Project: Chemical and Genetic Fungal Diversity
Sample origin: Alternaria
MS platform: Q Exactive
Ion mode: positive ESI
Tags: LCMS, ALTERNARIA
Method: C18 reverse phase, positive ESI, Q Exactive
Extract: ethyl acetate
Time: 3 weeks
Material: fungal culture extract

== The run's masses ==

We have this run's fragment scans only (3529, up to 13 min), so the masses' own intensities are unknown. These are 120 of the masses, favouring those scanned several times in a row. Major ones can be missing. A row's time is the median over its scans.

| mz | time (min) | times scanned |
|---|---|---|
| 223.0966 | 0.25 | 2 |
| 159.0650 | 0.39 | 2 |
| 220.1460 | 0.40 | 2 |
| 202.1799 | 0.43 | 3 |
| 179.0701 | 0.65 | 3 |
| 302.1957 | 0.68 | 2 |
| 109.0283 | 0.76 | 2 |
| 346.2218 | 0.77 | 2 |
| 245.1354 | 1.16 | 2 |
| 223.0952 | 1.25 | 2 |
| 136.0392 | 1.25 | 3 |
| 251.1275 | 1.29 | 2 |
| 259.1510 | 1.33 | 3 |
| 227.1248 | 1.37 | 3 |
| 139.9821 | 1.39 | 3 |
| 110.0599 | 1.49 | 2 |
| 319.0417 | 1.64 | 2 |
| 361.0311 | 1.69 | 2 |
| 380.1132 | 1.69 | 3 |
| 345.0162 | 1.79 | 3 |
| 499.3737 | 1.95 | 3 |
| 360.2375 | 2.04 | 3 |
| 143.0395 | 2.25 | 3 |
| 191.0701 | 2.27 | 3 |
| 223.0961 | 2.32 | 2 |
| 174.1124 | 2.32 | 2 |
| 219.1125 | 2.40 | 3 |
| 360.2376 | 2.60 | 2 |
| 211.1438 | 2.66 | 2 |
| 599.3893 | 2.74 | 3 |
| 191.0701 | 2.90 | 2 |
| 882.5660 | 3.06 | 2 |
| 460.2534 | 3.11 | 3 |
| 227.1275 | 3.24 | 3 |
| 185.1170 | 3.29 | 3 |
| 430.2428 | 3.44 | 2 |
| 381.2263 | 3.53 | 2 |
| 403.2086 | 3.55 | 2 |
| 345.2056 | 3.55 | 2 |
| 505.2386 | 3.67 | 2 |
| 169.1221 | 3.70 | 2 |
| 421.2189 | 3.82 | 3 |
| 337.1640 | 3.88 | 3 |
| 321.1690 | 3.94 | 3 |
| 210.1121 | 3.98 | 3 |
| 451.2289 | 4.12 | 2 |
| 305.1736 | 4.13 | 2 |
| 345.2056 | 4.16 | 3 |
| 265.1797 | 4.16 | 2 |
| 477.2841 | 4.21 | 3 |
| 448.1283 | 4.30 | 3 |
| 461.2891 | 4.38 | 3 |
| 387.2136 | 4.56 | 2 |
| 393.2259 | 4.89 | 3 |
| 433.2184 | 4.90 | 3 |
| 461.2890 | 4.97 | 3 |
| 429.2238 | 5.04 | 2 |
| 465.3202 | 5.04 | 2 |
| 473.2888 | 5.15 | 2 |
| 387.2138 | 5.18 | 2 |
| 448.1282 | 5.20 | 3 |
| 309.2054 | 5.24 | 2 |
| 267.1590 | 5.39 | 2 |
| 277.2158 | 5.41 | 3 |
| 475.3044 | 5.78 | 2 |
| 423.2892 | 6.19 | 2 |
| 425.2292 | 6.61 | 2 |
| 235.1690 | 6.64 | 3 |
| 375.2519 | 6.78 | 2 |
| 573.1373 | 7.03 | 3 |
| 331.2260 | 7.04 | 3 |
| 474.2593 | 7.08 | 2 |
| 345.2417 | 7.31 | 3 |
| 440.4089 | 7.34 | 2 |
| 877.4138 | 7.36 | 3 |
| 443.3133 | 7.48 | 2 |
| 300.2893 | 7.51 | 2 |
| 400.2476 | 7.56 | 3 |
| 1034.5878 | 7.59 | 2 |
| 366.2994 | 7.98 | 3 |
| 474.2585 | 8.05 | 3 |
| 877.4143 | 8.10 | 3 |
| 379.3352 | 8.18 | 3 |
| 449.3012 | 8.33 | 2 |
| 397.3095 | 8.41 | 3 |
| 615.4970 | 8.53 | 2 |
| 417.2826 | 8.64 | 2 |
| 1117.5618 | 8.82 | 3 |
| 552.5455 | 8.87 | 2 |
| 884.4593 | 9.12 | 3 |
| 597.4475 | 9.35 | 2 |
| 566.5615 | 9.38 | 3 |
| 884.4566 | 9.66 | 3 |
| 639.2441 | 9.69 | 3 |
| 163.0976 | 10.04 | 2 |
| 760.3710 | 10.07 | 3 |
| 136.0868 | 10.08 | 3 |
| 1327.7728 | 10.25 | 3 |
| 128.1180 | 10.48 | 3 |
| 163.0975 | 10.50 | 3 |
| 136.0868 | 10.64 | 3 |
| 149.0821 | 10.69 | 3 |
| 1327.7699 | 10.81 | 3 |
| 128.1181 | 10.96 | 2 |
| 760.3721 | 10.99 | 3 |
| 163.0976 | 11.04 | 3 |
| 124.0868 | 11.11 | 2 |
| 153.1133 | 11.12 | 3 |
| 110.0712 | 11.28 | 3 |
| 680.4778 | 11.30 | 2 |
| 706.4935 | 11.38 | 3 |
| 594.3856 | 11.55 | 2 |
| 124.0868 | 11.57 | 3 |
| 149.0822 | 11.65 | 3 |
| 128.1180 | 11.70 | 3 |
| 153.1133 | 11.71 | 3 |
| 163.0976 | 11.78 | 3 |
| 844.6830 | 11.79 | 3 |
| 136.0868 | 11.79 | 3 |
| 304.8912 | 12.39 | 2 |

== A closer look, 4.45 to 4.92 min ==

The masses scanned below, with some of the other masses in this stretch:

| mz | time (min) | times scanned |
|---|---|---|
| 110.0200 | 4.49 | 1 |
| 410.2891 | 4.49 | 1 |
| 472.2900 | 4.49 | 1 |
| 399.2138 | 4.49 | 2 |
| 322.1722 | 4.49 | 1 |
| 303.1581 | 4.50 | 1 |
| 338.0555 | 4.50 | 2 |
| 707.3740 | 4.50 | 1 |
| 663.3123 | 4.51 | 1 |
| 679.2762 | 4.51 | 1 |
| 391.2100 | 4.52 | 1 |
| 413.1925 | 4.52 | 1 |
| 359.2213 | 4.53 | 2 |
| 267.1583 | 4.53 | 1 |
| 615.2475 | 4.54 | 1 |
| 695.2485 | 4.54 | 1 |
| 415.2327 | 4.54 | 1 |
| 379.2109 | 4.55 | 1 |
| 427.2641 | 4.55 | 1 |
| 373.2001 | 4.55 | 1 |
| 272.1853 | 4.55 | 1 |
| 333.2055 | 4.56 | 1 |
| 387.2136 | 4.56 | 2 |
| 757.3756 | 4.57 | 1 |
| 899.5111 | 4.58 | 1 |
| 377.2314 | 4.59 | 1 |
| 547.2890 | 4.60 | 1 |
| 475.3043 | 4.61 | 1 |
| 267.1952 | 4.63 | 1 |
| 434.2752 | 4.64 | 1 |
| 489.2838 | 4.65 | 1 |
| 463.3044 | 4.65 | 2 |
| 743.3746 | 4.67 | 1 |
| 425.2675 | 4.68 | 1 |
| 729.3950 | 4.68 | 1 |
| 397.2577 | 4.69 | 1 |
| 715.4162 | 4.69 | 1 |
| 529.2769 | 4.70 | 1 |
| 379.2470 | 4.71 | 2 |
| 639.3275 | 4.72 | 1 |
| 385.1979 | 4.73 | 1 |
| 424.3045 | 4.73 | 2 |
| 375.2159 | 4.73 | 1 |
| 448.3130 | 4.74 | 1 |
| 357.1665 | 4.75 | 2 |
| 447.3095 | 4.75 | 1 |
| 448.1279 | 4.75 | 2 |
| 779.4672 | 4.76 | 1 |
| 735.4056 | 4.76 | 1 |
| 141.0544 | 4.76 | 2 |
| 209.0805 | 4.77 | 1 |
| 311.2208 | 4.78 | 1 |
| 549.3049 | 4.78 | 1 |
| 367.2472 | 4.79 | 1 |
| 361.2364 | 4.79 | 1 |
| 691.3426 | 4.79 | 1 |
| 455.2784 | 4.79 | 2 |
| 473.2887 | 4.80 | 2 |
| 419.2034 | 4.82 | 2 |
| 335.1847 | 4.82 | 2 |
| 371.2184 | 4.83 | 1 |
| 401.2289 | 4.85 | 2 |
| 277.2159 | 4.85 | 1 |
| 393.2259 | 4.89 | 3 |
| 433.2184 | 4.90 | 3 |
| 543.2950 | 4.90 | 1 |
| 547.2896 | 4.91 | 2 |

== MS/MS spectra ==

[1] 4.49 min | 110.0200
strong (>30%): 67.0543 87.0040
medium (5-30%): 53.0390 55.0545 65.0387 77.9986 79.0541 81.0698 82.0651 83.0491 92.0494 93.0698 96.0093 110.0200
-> Low-mass fragments fit 65.0387 C5H5+.

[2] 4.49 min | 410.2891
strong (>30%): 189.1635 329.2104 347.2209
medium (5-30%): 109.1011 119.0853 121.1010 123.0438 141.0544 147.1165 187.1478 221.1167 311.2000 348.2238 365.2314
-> Ion C23H40NO5+, likely [M+NH4]+ of C23H36O5; structure open. Likely class: Prenol lipids.
Annotated peaks:
- m/z 365.2314 C21H33O5+
- m/z 347.2209 C21H31O4+
- m/z 329.2104 C21H29O3+
- m/z 311.2000 C21H27O2+
- m/z 221.1167 C13H17O3+
- m/z 189.1635 C14H21+
- m/z 187.1478 C14H19+
- m/z 147.1165 C11H15+
- m/z 141.0544 C7H9O3+
- m/z 123.0438 C7H7O2+
- m/z 119.0853 C9H11+
- m/z 109.1011 C8H13+

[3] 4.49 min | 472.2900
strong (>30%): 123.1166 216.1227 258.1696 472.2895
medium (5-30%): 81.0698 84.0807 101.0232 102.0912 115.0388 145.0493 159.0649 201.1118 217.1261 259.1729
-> Best ion formula, uncertain: C24H42NO8+. This scan alone may not settle the call.
Annotated peaks:
- m/z 472.2895 precursor
- m/z 258.1696 C13H24NO4+
- m/z 216.1227 C10H18NO4+
- m/z 201.1118 C10H17O4+
- m/z 159.0649 C7H11O4+
- m/z 145.0493 C6H9O4+
- m/z 123.1166 C9H15+
- m/z 115.0388 C5H7O3+
- m/z 102.0912 C5H12NO+
- m/z 101.0232 C4H5O3+
- m/z 84.0807 C5H10N+
- m/z 81.0698 C6H9+

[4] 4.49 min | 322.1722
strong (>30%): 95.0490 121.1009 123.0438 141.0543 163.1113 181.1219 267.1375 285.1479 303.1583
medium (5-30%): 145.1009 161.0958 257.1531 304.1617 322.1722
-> Ion C18H25O5+, likely [M+H]+ of C18H24O5; structure open. The selected precursor is its M+1 isotope peak.

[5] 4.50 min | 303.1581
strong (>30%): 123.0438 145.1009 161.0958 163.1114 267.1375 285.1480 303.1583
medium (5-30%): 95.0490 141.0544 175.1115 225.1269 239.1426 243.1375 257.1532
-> Composition C18H23O4+; not identified further.
Annotated peaks:
- m/z 303.1583 precursor
- m/z 285.1480 C18H21O3+
- m/z 267.1375 C18H19O2+
- m/z 257.1532 C17H21O2+
- m/z 243.1375 C16H19O2+
- m/z 239.1426 C17H19O+
- m/z 225.1269 C16H17O+
- m/z 175.1115 C12H15O+
- m/z 163.1114 C11H15O+
- m/z 161.0958 C11H13O+
- m/z 145.1009 C11H13+
- m/z 141.0544 C7H9O3+
- m/z 123.0438 C7H7O2+
- m/z 95.0490 C6H7O+

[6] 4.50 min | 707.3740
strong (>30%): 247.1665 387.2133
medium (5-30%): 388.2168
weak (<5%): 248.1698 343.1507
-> Tentative formulas, best first: C39H56NaO10+ 0.15.

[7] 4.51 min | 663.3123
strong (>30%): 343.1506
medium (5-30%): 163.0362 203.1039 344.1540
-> Composition C36H48NaO10+; not identified further.
Annotated peaks:
- m/z 343.1506 C18H24NaO5+
- m/z 203.1039 C11H16NaO2+
- m/z 163.0362 C7H8NaO3+

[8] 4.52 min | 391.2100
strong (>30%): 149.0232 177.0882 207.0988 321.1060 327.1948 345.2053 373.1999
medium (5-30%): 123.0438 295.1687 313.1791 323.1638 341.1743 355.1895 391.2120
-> Best ion formula, uncertain: C22H31O6+.
Annotated peaks:
- m/z 391.2120 precursor
- m/z 373.1999 C22H29O5+
- m/z 355.1895 C22H27O4+
- m/z 345.2053 C21H29O4+
- m/z 341.1743 C21H25O4+
- m/z 327.1948 C21H27O3+
- m/z 323.1638 C21H23O3+
- m/z 313.1791 C20H25O3+
- m/z 295.1687 C20H23O2+
- m/z 149.0232 C8H5O3+
- m/z 123.0438 C7H7O2+

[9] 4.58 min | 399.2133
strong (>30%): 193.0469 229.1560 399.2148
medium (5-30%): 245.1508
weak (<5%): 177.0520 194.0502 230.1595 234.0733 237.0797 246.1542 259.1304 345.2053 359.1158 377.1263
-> Ion C22H32NaO5+, likely [M+Na]+ of C22H32O5; structure open. This scan alone may not settle the call.
Annotated peaks:
- m/z 399.2148 precursor
- m/z 259.1304 C14H20NaO3+
- m/z 245.1508 C14H22NaO2+
- m/z 229.1560 C14H22NaO+
- m/z 193.0469 C8H10NaO4+
- m/z 177.0520 C8H10NaO3+

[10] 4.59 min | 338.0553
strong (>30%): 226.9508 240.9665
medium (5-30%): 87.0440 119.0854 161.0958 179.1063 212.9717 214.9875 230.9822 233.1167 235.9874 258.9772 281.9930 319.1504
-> Reads as inorganic or metal-containing ion.

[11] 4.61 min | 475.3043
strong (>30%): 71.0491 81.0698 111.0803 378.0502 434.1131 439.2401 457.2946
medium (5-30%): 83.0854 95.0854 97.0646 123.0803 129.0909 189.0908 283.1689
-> Best ion formula, uncertain: C28H43O6+.
Annotated peaks:
- m/z 457.2946 C28H41O5+
- m/z 283.1689 C19H23O2+
- m/z 189.0908 C12H13O2+
- m/z 129.0909 C7H13O2+
- m/z 123.0803 C8H11O+
- m/z 111.0803 C7H11O+
- m/z 97.0646 C6H9O+
- m/z 95.0854 C7H11+
- m/z 83.0854 C6H11+
- m/z 81.0698 C6H9+
- m/z 71.0491 C4H7O+

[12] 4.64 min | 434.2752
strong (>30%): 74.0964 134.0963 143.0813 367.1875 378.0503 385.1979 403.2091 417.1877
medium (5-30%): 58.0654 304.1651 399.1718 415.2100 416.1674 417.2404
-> Ion C22H36N5O4+, likely [M+NH4]+ of C22H32N4O4; structure open. Much of the strong signal is not assigned to this ion.

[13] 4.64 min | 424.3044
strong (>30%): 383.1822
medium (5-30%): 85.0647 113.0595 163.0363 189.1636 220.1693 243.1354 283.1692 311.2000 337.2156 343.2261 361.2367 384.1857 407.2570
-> Composition C24H42NO5+; not identified further. This scan alone may not settle the call. Much of the strong signal is not assigned to this ion.

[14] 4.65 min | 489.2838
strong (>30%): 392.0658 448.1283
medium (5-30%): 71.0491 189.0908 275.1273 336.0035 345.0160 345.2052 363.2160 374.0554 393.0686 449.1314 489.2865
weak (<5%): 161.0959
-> Best ion formula, uncertain: C28H41O7+. This scan alone may not settle the call. Much of the strong signal is not assigned to this ion.

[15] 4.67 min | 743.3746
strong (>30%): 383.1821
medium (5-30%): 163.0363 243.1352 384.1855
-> Best ion formula, uncertain: C42H56NaO10+.
Annotated peaks:
- m/z 383.1821 C21H28NaO5+
- m/z 243.1352 C14H20NaO2+
- m/z 163.0363 C7H8NaO3+

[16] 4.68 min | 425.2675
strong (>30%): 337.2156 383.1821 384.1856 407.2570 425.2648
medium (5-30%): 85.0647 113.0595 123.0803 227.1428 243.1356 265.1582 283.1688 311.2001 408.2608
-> Mass differences fit H2O to 407.2570. Low-mass fragments fit 123.0803 C8H11O+, 113.0595 C6H9O2+, 85.0647 C5H9O+.

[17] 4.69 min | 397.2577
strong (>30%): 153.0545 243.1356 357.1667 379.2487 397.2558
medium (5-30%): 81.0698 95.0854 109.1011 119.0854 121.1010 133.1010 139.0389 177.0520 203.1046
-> Ion C22H37O6+, likely [M+H]+ of C22H36O6; structure open. Likely class: Prenol lipids.
Structure candidates for C22H36O6 [M+H]+, most likely first:
- COC1CC(O)C(=O)C(CC=C(C)CCC=C(C)CCC(O)C(C)(C)O)=C1O (in silico) (18%)
- none of these (82%)
Annotated peaks:
- m/z 397.2558 precursor
- m/z 379.2487 C22H35O5+
- m/z 153.0545 C8H9O3+
- m/z 139.0389 C7H7O3+
- m/z 133.1010 C10H13+
- m/z 119.0854 C9H11+
- m/z 109.1011 C8H13+
- m/z 95.0854 C7H11+
- m/z 81.0698 C6H9+

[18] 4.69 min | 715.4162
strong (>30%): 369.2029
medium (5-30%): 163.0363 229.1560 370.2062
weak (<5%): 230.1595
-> Best ion formula, uncertain: C42H60NaO8+.
Annotated peaks:
- m/z 369.2029 C21H30NaO4+
- m/z 229.1560 C14H22NaO+
- m/z 163.0363 C7H8NaO3+

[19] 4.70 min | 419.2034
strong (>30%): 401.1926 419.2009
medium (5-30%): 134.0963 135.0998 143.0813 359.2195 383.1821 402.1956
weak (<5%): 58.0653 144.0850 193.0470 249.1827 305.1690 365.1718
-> Tentative formulas, best first: C19H27N6O5+ 0.48. Mass differences fit H2O to 401.1926, 2 H2O to 383.1821. Low-mass fragments fit 143.0813 C6H11N2O2+, 134.0963 C9H12N+.

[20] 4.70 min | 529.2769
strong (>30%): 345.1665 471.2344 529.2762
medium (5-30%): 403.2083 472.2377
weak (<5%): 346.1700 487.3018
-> Ion C28H42NaO8+, likely [M+Na]+ of C28H42O8; structure open.
Annotated peaks:
- m/z 529.2762 precursor
- m/z 471.2344 C25H36NaO7+
- m/z 403.2083 C21H32NaO6+
- m/z 345.1665 C18H26NaO5+

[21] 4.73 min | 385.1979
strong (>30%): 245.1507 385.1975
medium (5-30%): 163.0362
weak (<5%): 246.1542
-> Ion C21H30NaO5+, likely [M+Na]+ of C21H30O5; structure open.
Structure candidates for C21H30O5 [M+Na]+, most likely first:
- Talarolutin A, CC1CC(=O)C2=C(O1)OC1(C)CCC3C(C)(C)C(O)CC(=O)C3(C)C1C2 (6%)
- CC1CC(=O)C2=C(O1)OC1(C)CCC3(O)C(C)(C)CCC(=O)C3(C)C1C2 (4%)
- none of these (90%)
Annotated peaks:
- m/z 385.1975 precursor
- m/z 245.1507 C14H22NaO2+
- m/z 163.0362 C7H8NaO3+

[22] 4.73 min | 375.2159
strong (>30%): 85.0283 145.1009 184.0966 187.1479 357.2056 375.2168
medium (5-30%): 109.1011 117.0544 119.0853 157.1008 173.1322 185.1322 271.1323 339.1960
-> Ion C22H31O5+, likely [M+H]+ of C22H30O5; structure open.
Annotated peaks:
- m/z 375.2168 precursor
- m/z 357.2056 C22H29O4+
- m/z 339.1960 C22H27O3+
- m/z 271.1323 C17H19O3+
- m/z 187.1479 C14H19+
- m/z 185.1322 C14H17+
- m/z 173.1322 C13H17+
- m/z 157.1008 C12H13+
- m/z 145.1009 C11H13+
- m/z 119.0853 C9H11+
- m/z 117.0544 C5H9O3+
- m/z 109.1011 C8H13+
- m/z 85.0283 C4H5O2+

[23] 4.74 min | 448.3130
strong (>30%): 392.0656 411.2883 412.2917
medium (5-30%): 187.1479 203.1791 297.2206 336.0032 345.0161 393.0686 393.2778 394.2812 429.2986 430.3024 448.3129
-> Best ion formula, uncertain: C27H43O5+. The selected precursor is its M+1 isotope peak.

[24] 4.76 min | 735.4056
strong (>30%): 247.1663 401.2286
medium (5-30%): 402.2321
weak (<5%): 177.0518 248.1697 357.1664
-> Best ion formula, uncertain: C41H60NaO10+. Another ion of the same compound would help confirm this.
Annotated peaks:
- m/z 401.2286 C22H34NaO5+
- m/z 357.1664 C19H26NaO5+
- m/z 247.1663 C14H24NaO2+
- m/z 177.0518 C8H10NaO3+

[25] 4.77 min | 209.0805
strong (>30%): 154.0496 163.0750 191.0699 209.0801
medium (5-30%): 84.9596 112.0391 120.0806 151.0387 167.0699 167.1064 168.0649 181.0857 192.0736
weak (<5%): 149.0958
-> Ion C11H13O4+, likely [M+H]+ of C11H12O4; structure open.
Structure candidates for C11H12O4 [M+H]+, most likely first:
- 6-Methoxymellein, COc1cc(O)c2c(c1)CC(C)OC2=O (6%)
- Monaschromone, Cc1c(O)cc2c(c1O)C(=O)OC(C)C2 (4%)
- 2,4-dihydroxy-3-methyl-6-(2-oxopropyl)benzaldehyde, CC(=O)Cc1cc(O)c(C)c(O)c1C=O (3%)
- none of these (87%)
Annotated peaks:
- m/z 209.0801 precursor
- m/z 191.0699 C11H11O3+
- m/z 181.0857 C10H13O3+
- m/z 167.0699 C9H11O3+
- m/z 163.0750 C10H11O2+
- m/z 151.0387 C8H7O3+

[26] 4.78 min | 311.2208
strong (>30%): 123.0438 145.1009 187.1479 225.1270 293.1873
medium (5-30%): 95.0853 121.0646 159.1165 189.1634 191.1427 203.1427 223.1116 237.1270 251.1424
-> Composition C18H31O4+; not identified further. This scan alone may not settle the call.
Annotated peaks:
- m/z 191.1427 C13H19O+
- m/z 189.1634 C14H21+
- m/z 159.1165 C12H15+
- m/z 145.1009 C11H13+
- m/z 123.0438 C7H7O2+
- m/z 121.0646 C8H9O+
- m/z 95.0853 C7H11+

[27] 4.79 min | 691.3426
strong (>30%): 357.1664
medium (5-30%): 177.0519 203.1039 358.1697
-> Tentative formulas, best first: C38H52NaO10+ 0.27.

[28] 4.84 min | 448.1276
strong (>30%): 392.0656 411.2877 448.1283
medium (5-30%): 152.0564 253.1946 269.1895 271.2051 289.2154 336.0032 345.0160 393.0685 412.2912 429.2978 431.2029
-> Reads as metal adduct ion.

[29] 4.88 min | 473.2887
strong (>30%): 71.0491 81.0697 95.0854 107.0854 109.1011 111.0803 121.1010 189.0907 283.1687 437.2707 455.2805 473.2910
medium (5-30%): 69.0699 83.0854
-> Best ion formula, uncertain: C28H41O6+.
Annotated peaks:
- m/z 473.2910 precursor
- m/z 283.1687 C19H23O2+
- m/z 189.0907 C12H13O2+
- m/z 111.0803 C7H11O+
- m/z 109.1011 C8H13+
- m/z 107.0854 C8H11+
- m/z 95.0854 C7H11+
- m/z 83.0854 C6H11+
- m/z 81.0697 C6H9+
- m/z 71.0491 C4H7O+
- m/z 69.0699 C5H9+

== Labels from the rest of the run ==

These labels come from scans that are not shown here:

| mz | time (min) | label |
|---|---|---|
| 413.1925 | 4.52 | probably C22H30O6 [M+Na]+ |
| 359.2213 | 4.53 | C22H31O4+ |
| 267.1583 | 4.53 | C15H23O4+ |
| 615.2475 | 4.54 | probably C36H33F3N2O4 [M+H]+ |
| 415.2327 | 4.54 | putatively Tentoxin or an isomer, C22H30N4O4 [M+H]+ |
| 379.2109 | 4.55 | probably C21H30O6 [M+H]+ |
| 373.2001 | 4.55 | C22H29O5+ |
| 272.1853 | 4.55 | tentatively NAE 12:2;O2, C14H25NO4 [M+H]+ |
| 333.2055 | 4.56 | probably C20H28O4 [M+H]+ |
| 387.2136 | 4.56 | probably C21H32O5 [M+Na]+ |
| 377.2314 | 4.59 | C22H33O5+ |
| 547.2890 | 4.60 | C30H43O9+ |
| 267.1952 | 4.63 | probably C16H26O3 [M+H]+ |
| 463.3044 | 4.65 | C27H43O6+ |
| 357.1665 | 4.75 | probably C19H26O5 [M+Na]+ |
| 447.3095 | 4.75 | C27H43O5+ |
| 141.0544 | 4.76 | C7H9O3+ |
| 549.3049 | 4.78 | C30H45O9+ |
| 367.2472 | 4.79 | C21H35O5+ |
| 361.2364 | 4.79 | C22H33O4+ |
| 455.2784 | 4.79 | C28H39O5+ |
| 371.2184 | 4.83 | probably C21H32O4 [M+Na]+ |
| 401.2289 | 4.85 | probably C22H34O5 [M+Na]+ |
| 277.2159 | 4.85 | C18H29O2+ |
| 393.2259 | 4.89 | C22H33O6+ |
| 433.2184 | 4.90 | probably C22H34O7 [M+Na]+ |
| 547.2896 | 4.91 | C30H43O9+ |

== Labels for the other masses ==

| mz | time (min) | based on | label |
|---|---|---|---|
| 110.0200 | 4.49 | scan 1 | unknown |
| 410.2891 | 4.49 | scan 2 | probably C23H36O5 [M+NH4]+ |
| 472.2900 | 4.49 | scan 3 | tentatively C24H42NO8+ |
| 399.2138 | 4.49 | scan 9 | probably C22H32O5 [M+Na]+ |
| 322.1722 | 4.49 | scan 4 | perhaps an isotope peak of C18H25O5+ |
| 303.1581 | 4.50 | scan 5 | C18H23O4+ |
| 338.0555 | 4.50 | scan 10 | probably an inorganic or metal-containing ion |
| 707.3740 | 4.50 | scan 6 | unknown |
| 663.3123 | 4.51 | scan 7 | C36H48NaO10+ |
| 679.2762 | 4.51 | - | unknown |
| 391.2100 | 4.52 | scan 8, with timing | probably [M+H]+ of the molecule that gives 413.1925 (C22H30O6) |
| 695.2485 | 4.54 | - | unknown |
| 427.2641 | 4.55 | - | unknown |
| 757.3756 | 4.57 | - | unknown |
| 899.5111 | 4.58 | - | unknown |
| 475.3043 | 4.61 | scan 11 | tentatively C28H43O6+ |
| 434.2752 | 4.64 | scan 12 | probably C22H32N4O4 [M+NH4]+ (the spectrum may be mixed) |
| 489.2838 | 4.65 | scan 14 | tentatively C28H41O7+ (the spectrum may be mixed) |
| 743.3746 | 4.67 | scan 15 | tentatively C42H56NaO10+ |
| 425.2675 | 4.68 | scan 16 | unknown |
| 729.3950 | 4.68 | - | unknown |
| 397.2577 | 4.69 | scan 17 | probably C22H36O6 [M+H]+ |
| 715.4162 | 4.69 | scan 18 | tentatively C42H60NaO8+ |
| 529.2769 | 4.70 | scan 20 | probably C28H42O8 [M+Na]+ |
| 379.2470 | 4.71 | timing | probably [M+H-H2O]+ of the molecule that gives 397.2577 (C22H36O6) |
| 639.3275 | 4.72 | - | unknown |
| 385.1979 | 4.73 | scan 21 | probably C21H30O5 [M+Na]+ |
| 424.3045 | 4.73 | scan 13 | probably C24H42NO5+ (the spectrum may be mixed) |
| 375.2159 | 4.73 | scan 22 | probably C22H30O5 [M+H]+ |
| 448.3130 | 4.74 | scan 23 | perhaps an isotope peak of C27H43O5+ |
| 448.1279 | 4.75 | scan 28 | probably a metal adduct ion |
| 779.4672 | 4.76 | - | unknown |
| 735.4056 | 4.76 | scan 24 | tentatively C41H60NaO10+ |
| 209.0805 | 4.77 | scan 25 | probably C11H12O4 [M+H]+ |
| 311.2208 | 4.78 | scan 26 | probably C18H31O4+ |
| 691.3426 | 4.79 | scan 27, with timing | probably [2M+Na]+ of the molecule that gives 357.1665 (C19H26O5) |
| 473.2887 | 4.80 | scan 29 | tentatively C28H41O6+ |
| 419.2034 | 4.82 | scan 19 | unknown |
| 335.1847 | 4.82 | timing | probably [M+H]+ of the molecule that gives 357.1665 (C19H26O5) |
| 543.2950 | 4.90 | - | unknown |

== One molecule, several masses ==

- At 4.52 min, 2 masses probably come from one molecule, C22H30O6: 413.1925 [M+Na]+ and 391.2100 [M+H]+.
- At 4.69 min, 2 masses probably come from one molecule, C22H36O6: 397.2577 [M+H]+ and 379.2470 [M+H-H2O]+.
- At 4.75 min, 3 masses probably come from one molecule, C19H26O5: 357.1665 [M+Na]+, 335.1847 [M+H]+ and 691.3426 [2M+Na]+.